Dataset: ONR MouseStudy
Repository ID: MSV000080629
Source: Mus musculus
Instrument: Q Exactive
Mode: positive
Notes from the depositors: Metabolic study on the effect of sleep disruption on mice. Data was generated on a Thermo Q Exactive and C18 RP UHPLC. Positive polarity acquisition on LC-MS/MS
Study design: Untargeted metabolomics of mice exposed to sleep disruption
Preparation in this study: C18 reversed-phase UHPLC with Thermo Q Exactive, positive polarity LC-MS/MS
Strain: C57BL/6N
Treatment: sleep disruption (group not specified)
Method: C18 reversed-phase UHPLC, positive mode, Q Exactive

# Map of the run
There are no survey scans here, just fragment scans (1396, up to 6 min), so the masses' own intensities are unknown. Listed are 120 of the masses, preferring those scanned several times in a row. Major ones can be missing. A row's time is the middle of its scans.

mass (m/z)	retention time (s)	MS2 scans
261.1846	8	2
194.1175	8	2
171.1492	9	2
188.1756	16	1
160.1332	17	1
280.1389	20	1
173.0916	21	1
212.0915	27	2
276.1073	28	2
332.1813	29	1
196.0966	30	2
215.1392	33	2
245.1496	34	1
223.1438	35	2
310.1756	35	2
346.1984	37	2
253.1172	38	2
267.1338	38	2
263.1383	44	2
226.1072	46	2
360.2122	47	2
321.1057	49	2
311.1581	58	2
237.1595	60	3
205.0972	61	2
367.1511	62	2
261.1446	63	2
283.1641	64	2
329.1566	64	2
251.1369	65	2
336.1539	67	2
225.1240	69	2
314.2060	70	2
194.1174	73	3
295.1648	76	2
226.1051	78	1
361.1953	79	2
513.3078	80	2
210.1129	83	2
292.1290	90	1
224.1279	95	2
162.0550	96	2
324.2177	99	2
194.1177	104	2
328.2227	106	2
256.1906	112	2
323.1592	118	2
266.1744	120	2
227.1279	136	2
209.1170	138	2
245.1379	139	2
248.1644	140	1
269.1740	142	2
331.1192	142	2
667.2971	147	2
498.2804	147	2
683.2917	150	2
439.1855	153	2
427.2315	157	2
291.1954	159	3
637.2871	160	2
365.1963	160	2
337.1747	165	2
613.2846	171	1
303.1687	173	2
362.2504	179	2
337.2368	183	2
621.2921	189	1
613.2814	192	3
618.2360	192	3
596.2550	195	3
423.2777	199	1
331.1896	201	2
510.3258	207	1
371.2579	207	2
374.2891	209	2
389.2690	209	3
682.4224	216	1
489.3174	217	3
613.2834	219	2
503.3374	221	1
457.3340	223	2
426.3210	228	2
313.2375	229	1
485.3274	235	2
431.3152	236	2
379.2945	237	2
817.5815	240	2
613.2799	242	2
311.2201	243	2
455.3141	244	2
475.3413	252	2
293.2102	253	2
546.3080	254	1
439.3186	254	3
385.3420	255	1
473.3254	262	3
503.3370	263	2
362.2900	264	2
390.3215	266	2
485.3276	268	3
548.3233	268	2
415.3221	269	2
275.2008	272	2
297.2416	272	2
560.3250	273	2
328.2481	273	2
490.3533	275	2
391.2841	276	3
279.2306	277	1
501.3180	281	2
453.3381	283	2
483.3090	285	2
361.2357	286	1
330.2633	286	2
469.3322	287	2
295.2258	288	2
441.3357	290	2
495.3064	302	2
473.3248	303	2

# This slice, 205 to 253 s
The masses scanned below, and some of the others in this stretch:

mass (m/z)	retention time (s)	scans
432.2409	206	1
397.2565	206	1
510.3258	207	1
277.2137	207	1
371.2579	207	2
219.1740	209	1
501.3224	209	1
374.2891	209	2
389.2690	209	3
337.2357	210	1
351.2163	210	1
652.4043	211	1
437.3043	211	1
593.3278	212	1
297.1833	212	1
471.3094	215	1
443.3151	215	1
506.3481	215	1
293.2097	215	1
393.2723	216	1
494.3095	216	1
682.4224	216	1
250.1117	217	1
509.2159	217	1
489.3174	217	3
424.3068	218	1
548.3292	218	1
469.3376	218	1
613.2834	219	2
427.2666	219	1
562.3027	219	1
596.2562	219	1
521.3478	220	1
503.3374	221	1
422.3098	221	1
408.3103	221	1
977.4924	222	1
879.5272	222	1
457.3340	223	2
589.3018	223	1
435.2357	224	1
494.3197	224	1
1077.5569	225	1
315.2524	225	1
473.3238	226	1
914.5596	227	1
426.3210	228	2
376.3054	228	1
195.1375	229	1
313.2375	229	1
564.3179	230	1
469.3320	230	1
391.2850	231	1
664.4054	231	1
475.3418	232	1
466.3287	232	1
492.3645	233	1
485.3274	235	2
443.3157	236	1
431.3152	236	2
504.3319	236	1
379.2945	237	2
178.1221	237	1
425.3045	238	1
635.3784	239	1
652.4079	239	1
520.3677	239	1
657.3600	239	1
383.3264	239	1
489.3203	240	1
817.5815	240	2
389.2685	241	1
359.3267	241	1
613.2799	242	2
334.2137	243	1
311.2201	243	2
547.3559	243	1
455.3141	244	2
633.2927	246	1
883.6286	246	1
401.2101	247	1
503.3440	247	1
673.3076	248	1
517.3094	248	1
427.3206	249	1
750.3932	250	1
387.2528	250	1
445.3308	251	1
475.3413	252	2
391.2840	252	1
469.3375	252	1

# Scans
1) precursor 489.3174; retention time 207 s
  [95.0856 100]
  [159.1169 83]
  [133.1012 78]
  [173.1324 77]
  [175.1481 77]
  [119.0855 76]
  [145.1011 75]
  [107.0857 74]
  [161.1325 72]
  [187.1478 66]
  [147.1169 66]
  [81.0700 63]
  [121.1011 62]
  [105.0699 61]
Fragments with one fitting formula: 173.1324 C13H17+, 161.1325 C12H17+, 159.1169 C12H15+, 147.1169 C11H15+, 145.1011 C11H13+, 119.0855 C9H11+, 107.0857 C8H11+, 105.0699 C8H9+, 95.0856 C7H11+, 81.0700 C6H9+. Formula candidates: C24H45N2O8+ 0.10.

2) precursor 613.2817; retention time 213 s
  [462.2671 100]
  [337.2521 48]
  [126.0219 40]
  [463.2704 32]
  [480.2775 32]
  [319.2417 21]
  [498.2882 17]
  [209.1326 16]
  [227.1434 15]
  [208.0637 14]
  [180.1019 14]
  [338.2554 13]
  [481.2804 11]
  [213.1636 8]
[M+NH4]+ of C26H45NO10S2; a weak lead is 3-Sulfocholyltaurine, CC(CCC(=O)NCCS(=O)(=O)O)C1CCC2C3C(O)CC4CC(OS(=O)(=O)O)CCC4(C)C3CC(O)C12C or something close to it. Confidence 0.52. Likely class: Steroids and steroid derivatives.
Peak formulas, by exact mass:
  498.2882 C23H48NO6S2+
  227.1434 C16H19O+
  213.1636 C16H21+
  208.0637 C7H14NO4S+
  180.1019 C10H14NO2+
  126.0219 C2H8NO3S+
Chance of each structure for C26H45NO10S2 [M+NH4]+:
  3-Sulfocholyltaurine, CC(CCC(=O)NCCS(=O)(=O)O)C1CCC2C3C(O)CC4CC(OS(=O)(=O)O)CCC4(C)C3CC(O)C12C, p=0.28
  CC(CCC(=O)NCCS(=O)(=O)O)C1CCC2C3C(OS(=O)(=O)O)CC4CC(O)CCC4(C)C3CC(O)C12C, p=0.14
  CC(CCC(=O)NCCS(=O)(=O)O)C1CCC2C3C(O)CC4CC(O)CCC4(C)C3CC(OS(=O)(=O)O)C12C (in silico), p=0.03
  something else, p=0.55

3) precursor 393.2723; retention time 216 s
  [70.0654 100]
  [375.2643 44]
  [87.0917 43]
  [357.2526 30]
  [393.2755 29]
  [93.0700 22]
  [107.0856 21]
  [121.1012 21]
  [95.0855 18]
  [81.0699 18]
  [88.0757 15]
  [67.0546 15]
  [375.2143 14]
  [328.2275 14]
C22H37N2O4+; most likely C22H36N2O4 as [M+H]+. No structure assigned. Confidence 0.81.
Peak formulas, by exact mass:
  393.2755 C22H37N2O4+ (precursor)
  375.2643 C22H35N2O3+ (H2O lost)
  357.2526 C22H33N2O2+ (2 H2O lost)
  328.2275 C21H30NO2+
  107.0856 C8H11+
  95.0855 C7H11+
  93.0700 C7H9+
  88.0757 C4H10NO+
  87.0917 C4H11N2+
  81.0699 C6H9+
  70.0654 C4H8N+
  67.0546 C5H7+

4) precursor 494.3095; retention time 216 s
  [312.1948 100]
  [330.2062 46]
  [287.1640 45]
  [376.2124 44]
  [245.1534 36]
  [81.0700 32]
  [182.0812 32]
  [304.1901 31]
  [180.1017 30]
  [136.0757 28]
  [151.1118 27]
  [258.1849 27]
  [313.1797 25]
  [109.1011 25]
C27H44NO7+; most likely C27H43NO7 as [M+H]+. No structure assigned. Confidence 0.71.
Peak formulas, by exact mass:
  376.2124 C21H30NO5+
  330.2062 C20H28NO3+
  312.1948 C17H28O5+•
  304.1901 C18H26NO3+
  287.1640 C18H23O3+
  258.1849 C17H24NO+
  245.1534 C16H21O2+
  182.0812 C9H12NO3+
  180.1017 C10H14NO2+
  151.1118 C10H15O+
  136.0757 C8H10NO+
  109.1011 C8H13+
  81.0700 C6H9+

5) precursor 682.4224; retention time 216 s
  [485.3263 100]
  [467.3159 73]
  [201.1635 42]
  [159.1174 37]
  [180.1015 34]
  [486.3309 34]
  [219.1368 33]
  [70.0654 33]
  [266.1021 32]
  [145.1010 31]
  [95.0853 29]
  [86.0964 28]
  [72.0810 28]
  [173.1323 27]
Fragments with one fitting formula: 173.1323 C13H17+, 159.1174 C12H15+, 145.1010 C11H13+, 95.0853 C7H11+, 86.0964 C5H12N+, 72.0810 C4H10N+, 70.0654 C4H8N+.

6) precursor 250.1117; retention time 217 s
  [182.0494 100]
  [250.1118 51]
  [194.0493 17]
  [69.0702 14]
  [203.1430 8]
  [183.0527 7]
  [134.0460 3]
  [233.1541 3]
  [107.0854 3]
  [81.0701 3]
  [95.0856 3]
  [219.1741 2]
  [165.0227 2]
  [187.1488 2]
[M+H]+ of C11H15N5S; best candidate, uncertain: N-(3-methylbut-2-enyl)-2-methylsulfanyl-7H-purin-6-amine, CSc1nc(NCC=C(C)C)c2[nH]cnc2n1. Confidence 0.60.
Peak formulas, by exact mass:
  250.1118 C11H16N5S+ (precursor)
  194.0493 C7H8N5S+ (C4H8 lost)
  182.0494 C6H8N5S+ (C5H8 lost)
  69.0702 C5H9+
Chance of each structure for C11H15N5S [M+H]+:
  N-(3-methylbut-2-enyl)-2-methylsulfanyl-7H-purin-6-amine, CSc1nc(NCC=C(C)C)c2[nH]cnc2n1, p=0.60
  something else, p=0.40

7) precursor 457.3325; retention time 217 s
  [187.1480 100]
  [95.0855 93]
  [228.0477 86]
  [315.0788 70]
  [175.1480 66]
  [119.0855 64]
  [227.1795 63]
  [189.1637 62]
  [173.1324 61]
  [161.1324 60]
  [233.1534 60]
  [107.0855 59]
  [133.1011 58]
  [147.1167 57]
Tentative composition C29H45O4+. This scan alone may not settle the call. Confidence 0.90.
Peak formulas, by exact mass:
  233.1534 C15H21O2+
  227.1795 C17H23+
  189.1637 C14H21+
  187.1480 C14H19+
  175.1480 C13H19+
  173.1324 C13H17+
  161.1324 C12H17+
  147.1167 C11H15+
  119.0855 C9H11+
  107.0855 C8H11+
  95.0855 C7H11+
Chance of each structure for C29H44O4 [M+H]+:
  30-Norhederagenin, C=C1CCC2(C(=O)O)CCC3(C)C(=CCC4C5(C)CCC(O)C(C)(CO)C5CCC43C)C2C1, p=0.11
  CC1=C2C3=CCC4C5(C)CC(O)C(O)C(C)C5CCC4(C)C3(C)CCC2(C(=O)O)CCC1C, p=0.04
  something else, p=0.85

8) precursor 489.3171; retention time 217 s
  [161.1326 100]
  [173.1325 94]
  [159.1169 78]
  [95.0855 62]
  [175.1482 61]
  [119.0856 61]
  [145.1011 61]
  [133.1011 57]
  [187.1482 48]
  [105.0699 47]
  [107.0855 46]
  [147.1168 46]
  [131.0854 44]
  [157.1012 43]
C29H45O6+; most likely C29H44O6 as [M+H]+. No structure assigned. Confidence 0.81.
Peak formulas, by exact mass:
  187.1482 C14H19+
  175.1482 C13H19+
  173.1325 C13H17+
  161.1326 C12H17+
  159.1169 C12H15+
  157.1012 C12H13+
  147.1168 C11H15+
  145.1011 C11H13+
  131.0854 C10H11+
  119.0856 C9H11+
  107.0855 C8H11+
  105.0699 C8H9+
  95.0855 C7H11+
Chance of each structure for C29H44O6 [M+H]+:
  CC1(C)CCC2(C(=O)O)CCC3=C(CCC4C3(C)CCC3C4(C)CC(O)C(O)C3(C)C(=O)O)C2C1, p=0.29
  something else, p=0.71

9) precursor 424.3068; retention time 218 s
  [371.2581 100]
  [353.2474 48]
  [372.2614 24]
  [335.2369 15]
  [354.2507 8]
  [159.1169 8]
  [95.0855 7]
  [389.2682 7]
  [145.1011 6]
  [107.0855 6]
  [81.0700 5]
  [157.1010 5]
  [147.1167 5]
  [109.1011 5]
Ion formula C24H42NO5+; adduct and structure open. This scan alone may not settle the call. Confidence 0.98.
Peak formulas, by exact mass:
  389.2682 C24H37O4+ (H2O + NH3 lost)
  371.2581 C24H35O3+ (2 H2O + NH3 lost)
  353.2474 C24H33O2+
  335.2369 C24H31O+
  159.1169 C12H15+
  157.1010 C12H13+
  147.1167 C11H15+
  145.1011 C11H13+
  109.1011 C8H13+
  107.0855 C8H11+
  95.0855 C7H11+
  81.0700 C6H9+

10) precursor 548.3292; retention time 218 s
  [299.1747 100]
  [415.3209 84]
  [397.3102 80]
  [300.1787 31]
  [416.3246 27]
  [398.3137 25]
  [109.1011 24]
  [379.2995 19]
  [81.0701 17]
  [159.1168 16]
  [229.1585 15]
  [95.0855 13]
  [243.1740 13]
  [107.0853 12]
Tentative composition C27H50NO8S+. This scan alone may not settle the call. Confidence 0.60.
Peak formulas, by exact mass:
  415.3209 C24H47O3S+
  299.1747 C15H25NO5+•
  243.1740 C17H23O+
  229.1585 C16H21O+
  159.1168 C12H15+
  109.1011 C8H13+
  107.0853 C8H11+
  95.0855 C7H11+
  81.0701 C6H9+

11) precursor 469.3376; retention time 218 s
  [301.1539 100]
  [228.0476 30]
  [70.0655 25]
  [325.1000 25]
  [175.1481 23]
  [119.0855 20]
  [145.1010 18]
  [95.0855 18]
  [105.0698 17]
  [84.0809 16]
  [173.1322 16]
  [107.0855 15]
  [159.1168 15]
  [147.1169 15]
Tentative composition C24H45N4O5+. This ion alone may not settle the call. Confidence 0.71.
Peak formulas, by exact mass:
  175.1481 C13H19+
  173.1322 C13H17+
  159.1168 C12H15+
  147.1169 C11H15+
  145.1010 C11H13+
  119.0855 C9H11+
  107.0855 C8H11+
  105.0698 C8H9+
  95.0855 C7H11+
  84.0809 C5H10N+
  70.0655 C4H8N+

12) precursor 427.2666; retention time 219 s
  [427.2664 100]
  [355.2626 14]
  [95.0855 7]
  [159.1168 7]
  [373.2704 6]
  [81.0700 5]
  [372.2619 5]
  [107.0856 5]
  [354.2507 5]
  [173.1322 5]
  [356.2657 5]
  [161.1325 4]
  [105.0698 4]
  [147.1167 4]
Fragments with one fitting formula: 173.1322 C13H17+, 161.1325 C12H17+, 159.1168 C12H15+, 147.1167 C11H15+, 107.0856 C8H11+, 105.0698 C8H9+, 95.0855 C7H11+, 81.0700 C6H9+.

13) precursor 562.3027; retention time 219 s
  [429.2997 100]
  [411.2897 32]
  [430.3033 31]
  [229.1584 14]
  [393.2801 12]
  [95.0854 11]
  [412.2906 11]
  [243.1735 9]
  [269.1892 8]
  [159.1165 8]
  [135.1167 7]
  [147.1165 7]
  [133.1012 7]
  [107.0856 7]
C27H48NO9S+; most likely C27H44O9S as [M+NH4]+. No structure assigned.

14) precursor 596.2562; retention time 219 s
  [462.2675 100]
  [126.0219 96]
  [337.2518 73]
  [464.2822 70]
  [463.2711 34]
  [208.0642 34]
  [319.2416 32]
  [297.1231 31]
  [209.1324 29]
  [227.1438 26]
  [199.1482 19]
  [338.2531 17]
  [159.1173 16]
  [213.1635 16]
Comes out with scan 2, and together they fit one molecule, C26H45NO10S2, as [M+NH4]+ there and [M+H]+ here. [M+H]+ of C26H45NO10S2; a weak lead is 3-Sulfocholyltaurine, CC(CCC(=O)NCCS(=O)(=O)O)C1CCC2C3C(O)CC4CC(OS(=O)(=O)O)CCC4(C)C3CC(O)C12C or something close to it. Confidence 0.52.
Peak formulas, by exact mass:
  464.2822 C22H42NO9+
  337.2518 C24H33O+
  319.2416 C24H31+
  227.1438 C16H19O+
  213.1635 C16H21+
  209.1324 C16H17+
  208.0642 C7H14NO4S+
  199.1482 C15H19+
  159.1173 C12H15+
  126.0219 C2H8NO3S+
Chance of each structure for C26H45NO10S2 [M+H]+:
  3-Sulfocholyltaurine, CC(CCC(=O)NCCS(=O)(=O)O)C1CCC2C3C(O)CC4CC(OS(=O)(=O)O)CCC4(C)C3CC(O)C12C, p=0.17
  CC(CCC(=O)NCCS(=O)(=O)O)C1CCC2C3C(OS(=O)(=O)O)CC4CC(O)CCC4(C)C3CC(O)C12C, p=0.09
  CC(CCC(=O)NCCS(=O)(=O)O)C1CCC2C3C(OS(=O)(=O)O)C(O)C4CC(O)CCC4(C)C3CCC12C, p=0.05
  something else, p=0.69

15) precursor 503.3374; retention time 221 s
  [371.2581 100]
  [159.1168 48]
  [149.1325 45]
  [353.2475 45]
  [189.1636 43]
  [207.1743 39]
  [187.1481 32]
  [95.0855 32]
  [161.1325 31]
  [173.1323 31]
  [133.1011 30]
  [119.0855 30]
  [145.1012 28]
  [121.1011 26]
Ion formula C30H47O6+; adduct and structure open. This scan alone may not settle the call. Confidence 0.94.
Peak formulas, by exact mass:
  371.2581 C24H35O3+
  353.2475 C24H33O2+
  207.1743 C14H23O+
  189.1636 C14H21+
  187.1481 C14H19+
  173.1323 C13H17+
  161.1325 C12H17+
  159.1168 C12H15+
  149.1325 C11H17+
  145.1012 C11H13+
  119.0855 C9H11+
  95.0855 C7H11+

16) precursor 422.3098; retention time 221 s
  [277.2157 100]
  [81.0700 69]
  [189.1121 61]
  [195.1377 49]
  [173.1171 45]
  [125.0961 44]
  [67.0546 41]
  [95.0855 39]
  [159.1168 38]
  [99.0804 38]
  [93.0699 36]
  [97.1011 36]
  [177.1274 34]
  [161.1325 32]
Likely the lipid MG 18:1;O3 (C21H40O7, [M+NH4]+). Confidence 0.84.
Peak formulas, by exact mass:
  277.2157 C18H29O2+
  195.1377 C12H19O2+
  189.1121 C9H17O4+
  177.1274 C12H17O+
  173.1171 C9H17O3+
  161.1325 C12H17+
  159.1168 C12H15+
  125.0961 C8H13O+
  99.0804 C6H11O+
  97.1011 C7H13+
  95.0855 C7H11+
  93.0699 C7H9+
  81.0700 C6H9+
  67.0546 C5H7+

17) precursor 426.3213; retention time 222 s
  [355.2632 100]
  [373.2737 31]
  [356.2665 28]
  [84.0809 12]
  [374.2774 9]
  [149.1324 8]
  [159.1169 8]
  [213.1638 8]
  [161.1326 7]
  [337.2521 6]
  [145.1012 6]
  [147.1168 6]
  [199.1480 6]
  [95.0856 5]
Ion formula C24H44NO5+; adduct and structure open. Confidence 1.00.
Peak formulas, by exact mass:
  373.2737 C24H37O3+ (2 H2O + NH3 lost)
  355.2632 C24H35O2+
  337.2521 C24H33O+
  213.1638 C16H21+
  199.1480 C15H19+
  161.1326 C12H17+
  159.1169 C12H15+
  149.1324 C11H17+
  147.1168 C11H15+
  145.1012 C11H13+
  95.0856 C7H11+

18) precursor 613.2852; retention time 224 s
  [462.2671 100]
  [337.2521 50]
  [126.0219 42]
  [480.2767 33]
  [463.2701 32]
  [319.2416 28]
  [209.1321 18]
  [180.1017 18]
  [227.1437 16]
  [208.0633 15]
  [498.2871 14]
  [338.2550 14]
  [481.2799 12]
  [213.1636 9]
[M+NH4]+ of C26H45NO10S2; a weak lead is 3-Sulfocholyltaurine, CC(CCC(=O)NCCS(=O)(=O)O)C1CCC2C3C(O)CC4CC(OS(=O)(=O)O)CCC4(C)C3CC(O)C12C or something close to it. Confidence 0.52. Likely class: Steroids and steroid derivatives.
Peak formulas, by exact mass:
  227.1437 C16H19O+
  213.1636 C16H21+
  208.0633 C7H14NO4S+
  180.1017 C10H14NO2+
  126.0219 C2H8NO3S+
Chance of each structure for C26H45NO10S2 [M+NH4]+:
  3-Sulfocholyltaurine, CC(CCC(=O)NCCS(=O)(=O)O)C1CCC2C3C(O)CC4CC(OS(=O)(=O)O)CCC4(C)C3CC(O)C12C, p=0.28
  CC(CCC(=O)NCCS(=O)(=O)O)C1CCC2C3C(OS(=O)(=O)O)CC4CC(O)CCC4(C)C3CC(O)C12C, p=0.14
  CC(CCC(=O)NCCS(=O)(=O)O)C1CCC2C3C(O)CC4CC(O)CCC4(C)C3CC(OS(=O)(=O)O)C12C (in silico), p=0.03
  something else, p=0.55

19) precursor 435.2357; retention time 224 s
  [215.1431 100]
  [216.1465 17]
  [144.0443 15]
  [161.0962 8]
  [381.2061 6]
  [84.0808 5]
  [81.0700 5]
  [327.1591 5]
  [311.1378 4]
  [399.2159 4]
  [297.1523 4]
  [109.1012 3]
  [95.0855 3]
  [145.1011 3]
Tentative composition C24H35O7+. Confidence 0.53.
Peak formulas, by exact mass:
  381.2061 C24H29O4+ (3 H2O lost)
  215.1431 C15H19O+
  161.0962 C11H13O+
  81.0700 C6H9+

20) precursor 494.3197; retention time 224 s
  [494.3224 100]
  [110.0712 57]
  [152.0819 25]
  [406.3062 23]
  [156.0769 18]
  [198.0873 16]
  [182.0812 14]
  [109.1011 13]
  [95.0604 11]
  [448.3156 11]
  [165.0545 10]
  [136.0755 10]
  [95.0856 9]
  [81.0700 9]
C26H44N3O6+; most likely C26H43N3O6 as [M+H]+. No structure assigned. Confidence 0.92.
Peak formulas, by exact mass:
  494.3224 C26H44N3O6+ (precursor)
  448.3156 C25H42N3O4+ (CH2O2 lost)
  406.3062 C23H40N3O3+ (C3H4O3 lost)
  198.0873 C8H12N3O3+
  182.0812 C9H12NO3+
  165.0545 C9H9O3+
  156.0769 C6H10N3O2+
  152.0819 C7H10N3O+
  136.0755 C8H10NO+
  110.0712 C5H8N3+
  109.1011 C8H13+
  95.0856 C7H11+
  95.0604 C5H7N2+
  81.0700 C6H9+
Chance of each structure for C26H43N3O6 [M+H]+:
  CC(=O)N(C(=O)CCCCCCCCCCCCCCCCC(=O)O)C(Cc1cnc[nH]1)C(=O)O (in silico), p=0.17
  something else, p=0.83

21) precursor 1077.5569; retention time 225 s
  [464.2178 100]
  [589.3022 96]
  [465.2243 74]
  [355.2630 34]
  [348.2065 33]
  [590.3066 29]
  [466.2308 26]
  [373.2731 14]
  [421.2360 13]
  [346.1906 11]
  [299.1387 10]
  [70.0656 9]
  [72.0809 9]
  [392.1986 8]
Fragments with one fitting formula: 72.0809 C4H10N+, 70.0656 C4H8N+.

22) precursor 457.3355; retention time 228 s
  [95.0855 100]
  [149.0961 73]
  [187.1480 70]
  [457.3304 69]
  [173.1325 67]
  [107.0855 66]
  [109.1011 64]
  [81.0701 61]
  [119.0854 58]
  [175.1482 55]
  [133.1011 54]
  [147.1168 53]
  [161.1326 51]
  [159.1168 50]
A weak lead: CAR 18:2;O2, C25H45NO6, [M+H]+. The selected precursor is its M+1 isotope peak. Confidence 0.64.

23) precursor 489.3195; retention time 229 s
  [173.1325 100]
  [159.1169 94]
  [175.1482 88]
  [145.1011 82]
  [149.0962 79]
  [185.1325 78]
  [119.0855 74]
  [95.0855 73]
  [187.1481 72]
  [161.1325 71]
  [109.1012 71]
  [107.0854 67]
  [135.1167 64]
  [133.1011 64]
[M+H]+ of C29H44O6; a weak lead is CC1(C)CCC2(C(=O)O)CCC3=C(CCC4C3(C)CCC3C4(C)CC(O)C(O)C3(C)C(=O)O)C2C1 or something close to it. This scan alone may not settle the call. Confidence 0.52.
Peak formulas, by exact mass:
  187.1481 C14H19+
  185.1325 C14H17+
  175.1482 C13H19+
  173.1325 C13H17+
  161.1325 C12H17+
  159.1169 C12H15+
  149.0962 C10H13O+
  145.1011 C11H13+
  135.1167 C10H15+
  119.0855 C9H11+
  109.1012 C8H13+
  107.0854 C8H11+
  95.0855 C7H11+
Chance of each structure for C29H44O6 [M+H]+:
  CC1(C)CCC2(C(=O)O)CCC3=C(CCC4C3(C)CCC3C4(C)CC(O)C(O)C3(C)C(=O)O)C2C1, p=0.34
  something else, p=0.66

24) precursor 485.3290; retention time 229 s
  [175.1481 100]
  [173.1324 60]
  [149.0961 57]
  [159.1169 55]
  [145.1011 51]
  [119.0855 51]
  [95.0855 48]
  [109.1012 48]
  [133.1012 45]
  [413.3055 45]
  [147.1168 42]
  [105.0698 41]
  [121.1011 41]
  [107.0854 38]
C30H45O5+; most likely C30H44O5 as [M+H]+. No structure assigned. Confidence 0.84.
Peak formulas, by exact mass:
  413.3055 C27H41O3+ (C3H4O2 lost)
  175.1481 C13H19+
  173.1324 C13H17+
  159.1169 C12H15+
  149.0961 C10H13O+
  147.1168 C11H15+
  145.1011 C11H13+
  119.0855 C9H11+
  109.1012 C8H13+
  107.0854 C8H11+
  105.0698 C8H9+
  95.0855 C7H11+

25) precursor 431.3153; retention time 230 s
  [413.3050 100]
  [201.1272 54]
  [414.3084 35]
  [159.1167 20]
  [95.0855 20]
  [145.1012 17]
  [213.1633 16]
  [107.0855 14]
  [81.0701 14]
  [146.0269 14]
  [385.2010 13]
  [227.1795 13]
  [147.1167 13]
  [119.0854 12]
C27H43O4+; most likely C27H46O6 as [M+H-2H2O]+. No structure assigned. Confidence 0.70. Likely class: Steroids and steroid derivatives.
Peak formulas, by exact mass:
  413.3050 C27H41O3+ (H2O lost)
  227.1795 C17H23+
  213.1633 C16H21+
  201.1272 C14H17O+
  159.1167 C12H15+
  147.1167 C11H15+
  145.1012 C11H13+
  119.0854 C9H11+
  107.0855 C8H11+
  95.0855 C7H11+
  81.0701 C6H9+
Chance of each structure:
  CC(CCCC(C)(O)C(=O)O)C1CCC2C3C(O)CC4CC(O)CCC4(C)C3CC(O)C12C as [M+H-2H2O]+, p=0.12
  CC(=CCCC(C)C1CCC2C3C(O)CC4CC(O)CCC4(C)C3CC(O)C12C)C(=O)O as [M+H-H2O]+, p=0.04
  CC(CCC(O)C(C)C(=O)O)C1CCC2C3C(O)CC4CC(O)CCC4(C)C3CC(O)C12C as [M+H-2H2O]+, p=0.03
  something else, p=0.81

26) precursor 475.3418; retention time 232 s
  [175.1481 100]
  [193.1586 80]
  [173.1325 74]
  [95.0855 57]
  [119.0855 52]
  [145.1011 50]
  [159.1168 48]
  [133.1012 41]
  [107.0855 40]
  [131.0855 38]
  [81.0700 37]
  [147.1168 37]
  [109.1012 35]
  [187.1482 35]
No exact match. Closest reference: ilexgeninA, CC1CCC2(C(=O)O)CCC3(C)C(=CCC4C5(C)CCC(O)C(C)(C(=O)O)C5CCC43C)C2C1(C)O ([M+H]+ 503.3367), shifted by -27.9949 (-CO). That gives C29H46O5 ([M+H]+). Treat the relationship as a lead only.
Peak formulas, by exact mass:
  193.1586 C13H21O+
  187.1482 C14H19+
  175.1481 C13H19+
  173.1325 C13H17+
  159.1168 C12H15+
  147.1168 C11H15+
  145.1011 C11H13+
  131.0855 C10H11+
  119.0855 C9H11+
  109.1012 C8H13+
  107.0855 C8H11+
  95.0855 C7H11+
  81.0700 C6H9+

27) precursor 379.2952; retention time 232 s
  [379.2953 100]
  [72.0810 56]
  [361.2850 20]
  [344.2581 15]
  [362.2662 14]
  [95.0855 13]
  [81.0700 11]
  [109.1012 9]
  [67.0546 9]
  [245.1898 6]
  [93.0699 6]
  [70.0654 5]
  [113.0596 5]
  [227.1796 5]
C22H39N2O3+; most likely C22H38N2O3 as [M+H]+. No structure assigned. Confidence 0.84.
Peak formulas, by exact mass:
  379.2953 C22H39N2O3+ (precursor)
  362.2662 C22H36NO3+ (NH3 lost)
  361.2850 C22H37N2O2+ (H2O lost)
  344.2581 C22H34NO2+ (H2O + NH3 lost)
  245.1898 C17H25O+
  113.0596 C6H9O2+
  109.1012 C8H13+
  95.0855 C7H11+
  93.0699 C7H9+
  81.0700 C6H9+
  72.0810 C4H10N+
  70.0654 C4H8N+
  67.0546 C5H7+

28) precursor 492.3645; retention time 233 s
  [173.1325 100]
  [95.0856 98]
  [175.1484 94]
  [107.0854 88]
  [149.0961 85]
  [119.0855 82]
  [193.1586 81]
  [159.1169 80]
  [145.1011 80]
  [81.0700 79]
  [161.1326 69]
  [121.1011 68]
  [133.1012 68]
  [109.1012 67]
Appears at about the same time as scan 26, and the two masses fit one molecule, C29H46O5, as [M+H]+ there and [M+NH4]+ here. That would make the ion C29H50NO5+.
Peak formulas, by exact mass:
  193.1586 C13H21O+
  175.1484 C13H19+
  173.1325 C13H17+
  161.1326 C12H17+
  159.1169 C12H15+
  149.0961 C10H13O+
  145.1011 C11H13+
  119.0855 C9H11+
  109.1012 C8H13+
  107.0854 C8H11+
  95.0856 C7H11+
  81.0700 C6H9+

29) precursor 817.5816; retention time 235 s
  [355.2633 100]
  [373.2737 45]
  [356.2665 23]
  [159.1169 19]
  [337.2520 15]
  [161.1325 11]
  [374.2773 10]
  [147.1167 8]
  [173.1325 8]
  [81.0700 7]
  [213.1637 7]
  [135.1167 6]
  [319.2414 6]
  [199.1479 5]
Ion formula C48H81O10+; adduct and structure open. Confidence 1.00. Likely class: Steroids and steroid derivatives.
Peak formulas, by exact mass:
  373.2737 C24H37O3+
  355.2633 C24H35O2+
  337.2520 C24H33O+
  319.2414 C24H31+
  213.1637 C16H21+
  199.1479 C15H19+
  173.1325 C13H17+
  161.1325 C12H17+
  159.1169 C12H15+
  147.1167 C11H15+
  135.1167 C10H15+
  81.0700 C6H9+

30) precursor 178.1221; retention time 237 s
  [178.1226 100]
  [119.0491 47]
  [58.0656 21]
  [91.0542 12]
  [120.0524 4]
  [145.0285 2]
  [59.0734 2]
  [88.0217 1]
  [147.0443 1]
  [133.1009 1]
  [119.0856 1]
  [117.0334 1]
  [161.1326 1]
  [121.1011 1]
Ion formula C11H16NO+; adduct and structure open. Confidence 1.00. Likely class: Benzene and substituted derivatives.
Peak formulas, by exact mass:
  178.1226 C11H16NO+ (precursor)
  119.0491 C8H7O+ (C3H9N lost)
  91.0542 C7H7+ (C4H9NO lost)
  58.0656 C3H8N+
Chance of each structure for C11H16NO [M]+:
  (3-formylphenyl)methyl-trimethylazanium, C[N+](C)(C)Cc1cccc(C=O)c1, p=0.34
  (2-formylphenyl)methyl-trimethylazanium, C[N+](C)(C)Cc1ccccc1C=O, p=0.27
  trimethyl(phenacyl)azanium, C[N+](C)(C)CC(=O)c1ccccc1, p=0.16
  (4-formylphenyl)methyl-trimethylazanium, C[N+](C)(C)Cc1ccc(C=O)cc1, p=0.04
  something else, p=0.19

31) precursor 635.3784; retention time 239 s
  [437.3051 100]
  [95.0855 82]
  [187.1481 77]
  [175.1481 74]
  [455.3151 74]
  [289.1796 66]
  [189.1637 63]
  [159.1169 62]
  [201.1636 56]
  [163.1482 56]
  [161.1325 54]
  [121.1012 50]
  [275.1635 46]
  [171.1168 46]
Ion formula C35H55O10+; adduct and structure open. This ion alone may not settle the call. Confidence 0.92.
Peak formulas, by exact mass:
  455.3151 C29H43O4+
  437.3051 C29H41O3+
  289.1796 C18H25O3+
  275.1635 C17H23O3+
  201.1636 C15H21+
  189.1637 C14H21+
  187.1481 C14H19+
  175.1481 C13H19+
  171.1168 C13H15+
  163.1482 C12H19+
  161.1325 C12H17+
  159.1169 C12H15+
  95.0855 C7H11+

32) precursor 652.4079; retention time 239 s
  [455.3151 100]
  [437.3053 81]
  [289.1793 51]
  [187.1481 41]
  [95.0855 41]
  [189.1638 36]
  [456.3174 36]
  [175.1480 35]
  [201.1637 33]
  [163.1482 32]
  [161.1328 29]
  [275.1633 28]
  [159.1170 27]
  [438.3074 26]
Ion formula C35H58NO10+; adduct and structure open. Confidence 0.94.
Peak formulas, by exact mass:
  455.3151 C29H43O4+
  289.1793 C18H25O3+
  275.1633 C17H23O3+
  201.1637 C15H21+
  189.1638 C14H21+
  187.1481 C14H19+
  175.1480 C13H19+
  163.1482 C12H19+
  161.1328 C12H17+
  159.1170 C12H15+
  95.0855 C7H11+

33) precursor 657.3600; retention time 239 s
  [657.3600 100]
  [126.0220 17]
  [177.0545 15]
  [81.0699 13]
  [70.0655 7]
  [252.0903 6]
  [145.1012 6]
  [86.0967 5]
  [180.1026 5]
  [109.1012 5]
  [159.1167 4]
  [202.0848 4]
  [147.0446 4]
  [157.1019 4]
Fragments with one fitting formula: 159.1167 C12H15+, 157.1019 C12H13+, 145.1012 C11H13+, 109.1012 C8H13+, 86.0967 C5H12N+, 81.0699 C6H9+, 70.0655 C4H8N+.

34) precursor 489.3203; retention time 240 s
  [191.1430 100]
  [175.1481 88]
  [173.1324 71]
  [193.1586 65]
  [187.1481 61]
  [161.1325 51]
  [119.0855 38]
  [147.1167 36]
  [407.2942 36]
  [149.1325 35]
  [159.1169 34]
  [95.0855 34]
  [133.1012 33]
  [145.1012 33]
Ion formula C29H45O6+; adduct and structure open. Confidence 0.99.
Peak formulas, by exact mass:
  407.2942 C28H39O2+
  193.1586 C13H21O+
  191.1430 C13H19O+
  187.1481 C14H19+
  175.1481 C13H19+
  173.1324 C13H17+
  161.1325 C12H17+
  159.1169 C12H15+
  149.1325 C11H17+
  147.1167 C11H15+
  145.1012 C11H13+
  119.0855 C9H11+
  95.0855 C7H11+

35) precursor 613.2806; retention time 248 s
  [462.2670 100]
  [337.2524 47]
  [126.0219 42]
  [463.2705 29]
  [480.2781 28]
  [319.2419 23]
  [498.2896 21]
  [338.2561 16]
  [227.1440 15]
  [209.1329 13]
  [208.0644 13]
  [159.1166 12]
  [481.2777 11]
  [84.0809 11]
[M+NH4]+ of C26H45NO10S2; a weak lead is 3-Sulfocholyltaurine, CC(CCC(=O)NCCS(=O)(=O)O)C1CCC2C3C(O)CC4CC(OS(=O)(=O)O)CCC4(C)C3CC(O)C12C or something close to it. Confidence 0.52.
Peak formulas, by exact mass:
  498.2896 C23H48NO6S2+
  227.1440 C16H19O+
  208.0644 C7H14NO4S+
  159.1166 C12H15+
  126.0219 C2H8NO3S+
  84.0809 C5H10N+
Chance of each structure for C26H45NO10S2 [M+NH4]+:
  3-Sulfocholyltaurine, CC(CCC(=O)NCCS(=O)(=O)O)C1CCC2C3C(O)CC4CC(OS(=O)(=O)O)CCC4(C)C3CC(O)C12C, p=0.28
  CC(CCC(=O)NCCS(=O)(=O)O)C1CCC2C3C(OS(=O)(=O)O)CC4CC(O)CCC4(C)C3CC(O)C12C, p=0.14
  CC(CCC(=O)NCCS(=O)(=O)O)C1CCC2C3C(O)CC4CC(O)CCC4(C)C3CC(OS(=O)(=O)O)C12C (in silico), p=0.03
  something else, p=0.55

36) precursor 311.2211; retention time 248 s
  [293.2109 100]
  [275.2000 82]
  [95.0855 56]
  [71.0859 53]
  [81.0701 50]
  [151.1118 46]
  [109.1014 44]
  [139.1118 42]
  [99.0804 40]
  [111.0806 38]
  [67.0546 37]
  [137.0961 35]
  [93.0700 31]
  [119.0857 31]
Ion formula C18H31O4+; adduct and structure open. Confidence 1.00.
Peak formulas, by exact mass:
  293.2109 C18H29O3+ (H2O lost)
  275.2000 C18H27O2+ (2 H2O lost)
  151.1118 C10H15O+
  139.1118 C9H15O+
  137.0961 C9H13O+
  119.0857 C9H11+
  111.0806 C7H11O+
  109.1014 C8H13+
  99.0804 C6H11O+
  95.0855 C7H11+
  93.0700 C7H9+
  81.0701 C6H9+
  71.0859 C5H11+
  67.0546 C5H7+

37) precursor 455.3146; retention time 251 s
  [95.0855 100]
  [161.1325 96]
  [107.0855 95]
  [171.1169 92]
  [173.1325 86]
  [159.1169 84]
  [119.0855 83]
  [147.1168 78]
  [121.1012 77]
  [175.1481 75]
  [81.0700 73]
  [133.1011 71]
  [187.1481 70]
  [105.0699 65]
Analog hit: Asiatic Acid | CC1CCC2(C(=O)O)CCC3(C)C(=CCC4C5(C)CC(O)C(O)C(C)(CO)C5CCC43C)C2C1C | [M+H-H2O]+ | delta -16.0313 | -CH4. Ion formula C29H43O4+. The scaffold is a hypothesis.
Peak formulas, by exact mass:
  187.1481 C14H19+
  175.1481 C13H19+
  173.1325 C13H17+
  171.1169 C13H15+
  161.1325 C12H17+
  159.1169 C12H15+
  147.1168 C11H15+
  119.0855 C9H11+
  107.0855 C8H11+
  105.0699 C8H9+
  95.0855 C7H11+
  81.0700 C6H9+

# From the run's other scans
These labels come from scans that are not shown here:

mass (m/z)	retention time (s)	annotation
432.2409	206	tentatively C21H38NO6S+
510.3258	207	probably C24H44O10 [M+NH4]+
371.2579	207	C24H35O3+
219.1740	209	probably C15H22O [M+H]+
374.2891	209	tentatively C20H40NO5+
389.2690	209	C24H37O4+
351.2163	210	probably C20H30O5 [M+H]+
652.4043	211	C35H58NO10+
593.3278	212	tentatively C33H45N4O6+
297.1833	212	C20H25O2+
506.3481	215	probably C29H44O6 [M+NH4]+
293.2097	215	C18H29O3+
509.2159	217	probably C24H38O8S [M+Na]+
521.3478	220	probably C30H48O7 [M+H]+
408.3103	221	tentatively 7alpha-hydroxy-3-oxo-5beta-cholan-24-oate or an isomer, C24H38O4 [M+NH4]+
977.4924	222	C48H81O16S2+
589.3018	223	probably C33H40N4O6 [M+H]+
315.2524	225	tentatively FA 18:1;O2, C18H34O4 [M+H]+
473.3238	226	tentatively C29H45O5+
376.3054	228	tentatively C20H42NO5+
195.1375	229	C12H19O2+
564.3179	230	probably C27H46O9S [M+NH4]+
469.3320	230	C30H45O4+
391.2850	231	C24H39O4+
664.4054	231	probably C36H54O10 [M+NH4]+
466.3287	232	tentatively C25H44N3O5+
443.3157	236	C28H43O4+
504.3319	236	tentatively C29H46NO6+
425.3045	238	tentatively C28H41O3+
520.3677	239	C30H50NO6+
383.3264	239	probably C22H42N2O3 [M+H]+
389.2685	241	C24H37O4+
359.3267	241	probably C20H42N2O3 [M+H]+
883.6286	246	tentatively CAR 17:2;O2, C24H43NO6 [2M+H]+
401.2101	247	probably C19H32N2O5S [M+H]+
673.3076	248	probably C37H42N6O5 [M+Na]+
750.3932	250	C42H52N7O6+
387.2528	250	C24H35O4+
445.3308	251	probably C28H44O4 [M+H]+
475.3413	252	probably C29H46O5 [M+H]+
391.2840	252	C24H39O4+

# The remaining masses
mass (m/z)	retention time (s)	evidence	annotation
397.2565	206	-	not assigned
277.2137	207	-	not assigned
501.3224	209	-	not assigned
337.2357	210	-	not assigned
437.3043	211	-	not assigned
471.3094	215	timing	probably [M+H-H2O]+ of the molecule that gives 489.3174 (C29H44O6)
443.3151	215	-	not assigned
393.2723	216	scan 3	probably C22H36N2O4 [M+H]+
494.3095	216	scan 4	probably C27H43NO7 [M+H]+
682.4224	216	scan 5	not assigned
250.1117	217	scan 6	tentatively N-(3-methylbut-2-enyl)-2-methylsulfanyl-7H-purin-6-amine, C11H15N5S [M+H]+
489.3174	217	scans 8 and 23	tentatively CC1(C)CCC2(C(=O)O)CCC3=C(CCC4C3(C)CCC3C4(C)CC(O)C(O)C3(C)C(=O)O)C2C1 or an isomer, C29H44O6 [M+H]+
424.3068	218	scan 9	probably C24H42NO5+
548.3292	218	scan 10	tentatively C27H50NO8S+
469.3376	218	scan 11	tentatively C24H45N4O5+
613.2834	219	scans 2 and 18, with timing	probably [M+NH4]+ of the molecule that gives 596.2562 (tentatively 3-Sulfocholyltaurine or an isomer)
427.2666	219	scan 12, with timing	probably [M+Na]+ of the molecule that gives 422.3098 (likely MG 18:1;O3)
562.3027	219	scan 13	probably C27H44O9S [M+NH4]+
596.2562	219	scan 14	tentatively 3-Sulfocholyltaurine or an isomer, C26H45NO10S2 [M+H]+
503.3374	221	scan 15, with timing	probably [M+H-H2O]+ of the molecule that gives 521.3478 (C30H48O7)
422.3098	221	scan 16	likely MG 18:1;O3, C21H40O7 [M+NH4]+
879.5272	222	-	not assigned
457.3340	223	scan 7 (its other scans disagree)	tentatively C29H45O4+
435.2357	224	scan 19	tentatively C24H35O7+
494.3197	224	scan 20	probably C26H43N3O6 [M+H]+
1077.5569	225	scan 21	not assigned
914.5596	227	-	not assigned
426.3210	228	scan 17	C24H44NO5+
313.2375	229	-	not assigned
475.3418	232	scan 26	probably C29H46O5 [M+H]+
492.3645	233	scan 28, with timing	probably [M+NH4]+ of the molecule that gives 475.3418 (C29H46O5)
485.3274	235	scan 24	probably C30H44O5 [M+H]+
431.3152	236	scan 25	probably C27H46O6 [M+H-2H2O]+
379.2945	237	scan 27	probably C22H38N2O3 [M+H]+
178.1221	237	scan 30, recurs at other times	C11H16NO+ (perhaps background, or a peak's tail)
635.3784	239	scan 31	probably C35H55O10+
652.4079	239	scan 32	C35H58NO10+
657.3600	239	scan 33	not assigned
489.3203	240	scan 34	C29H45O6+
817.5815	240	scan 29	C48H81O10+
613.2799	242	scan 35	tentatively 3-Sulfocholyltaurine or an isomer, C26H45NO10S2 [M+NH4]+
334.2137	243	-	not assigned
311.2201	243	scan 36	C18H31O4+
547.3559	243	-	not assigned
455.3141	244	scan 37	C29H43O4+
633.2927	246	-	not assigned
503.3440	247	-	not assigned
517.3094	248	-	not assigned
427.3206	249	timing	probably [M+H-H2O]+ of the molecule that gives 445.3308 (C28H44O4)
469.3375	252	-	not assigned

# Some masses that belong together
- At 217 s, 2 masses probably come from one molecule, tentatively CC1(C)CCC2(C(=O)O)CCC3=C(CCC4C3(C)CCC3C4(C)CC(O)C(O)C3(C)C(=O)O)C2C1 or an isomer (C29H44O6): 489.3174 [M+H]+ and 471.3094 [M+H-H2O]+.
- At 219 s, 2 masses probably come from one molecule, tentatively 3-Sulfocholyltaurine or an isomer (C26H45NO10S2): 596.2562 [M+H]+ and 613.2834 [M+NH4]+.
- At 220 s, 2 masses probably come from one molecule, C30H48O7: 521.3478 [M+H]+ and 503.3374 [M+H-H2O]+.
- At 221 s, 2 masses probably come from one molecule, likely MG 18:1;O3 (C21H40O7): 422.3098 [M+NH4]+ and 427.2666 [M+Na]+.
- At 232 s, 2 masses probably come from one molecule, C29H46O5: 475.3418 [M+H]+ and 492.3645 [M+NH4]+.
- At 251 s, 2 masses probably come from one molecule, C28H44O4: 445.3308 [M+H]+ and 427.3206 [M+H-H2O]+.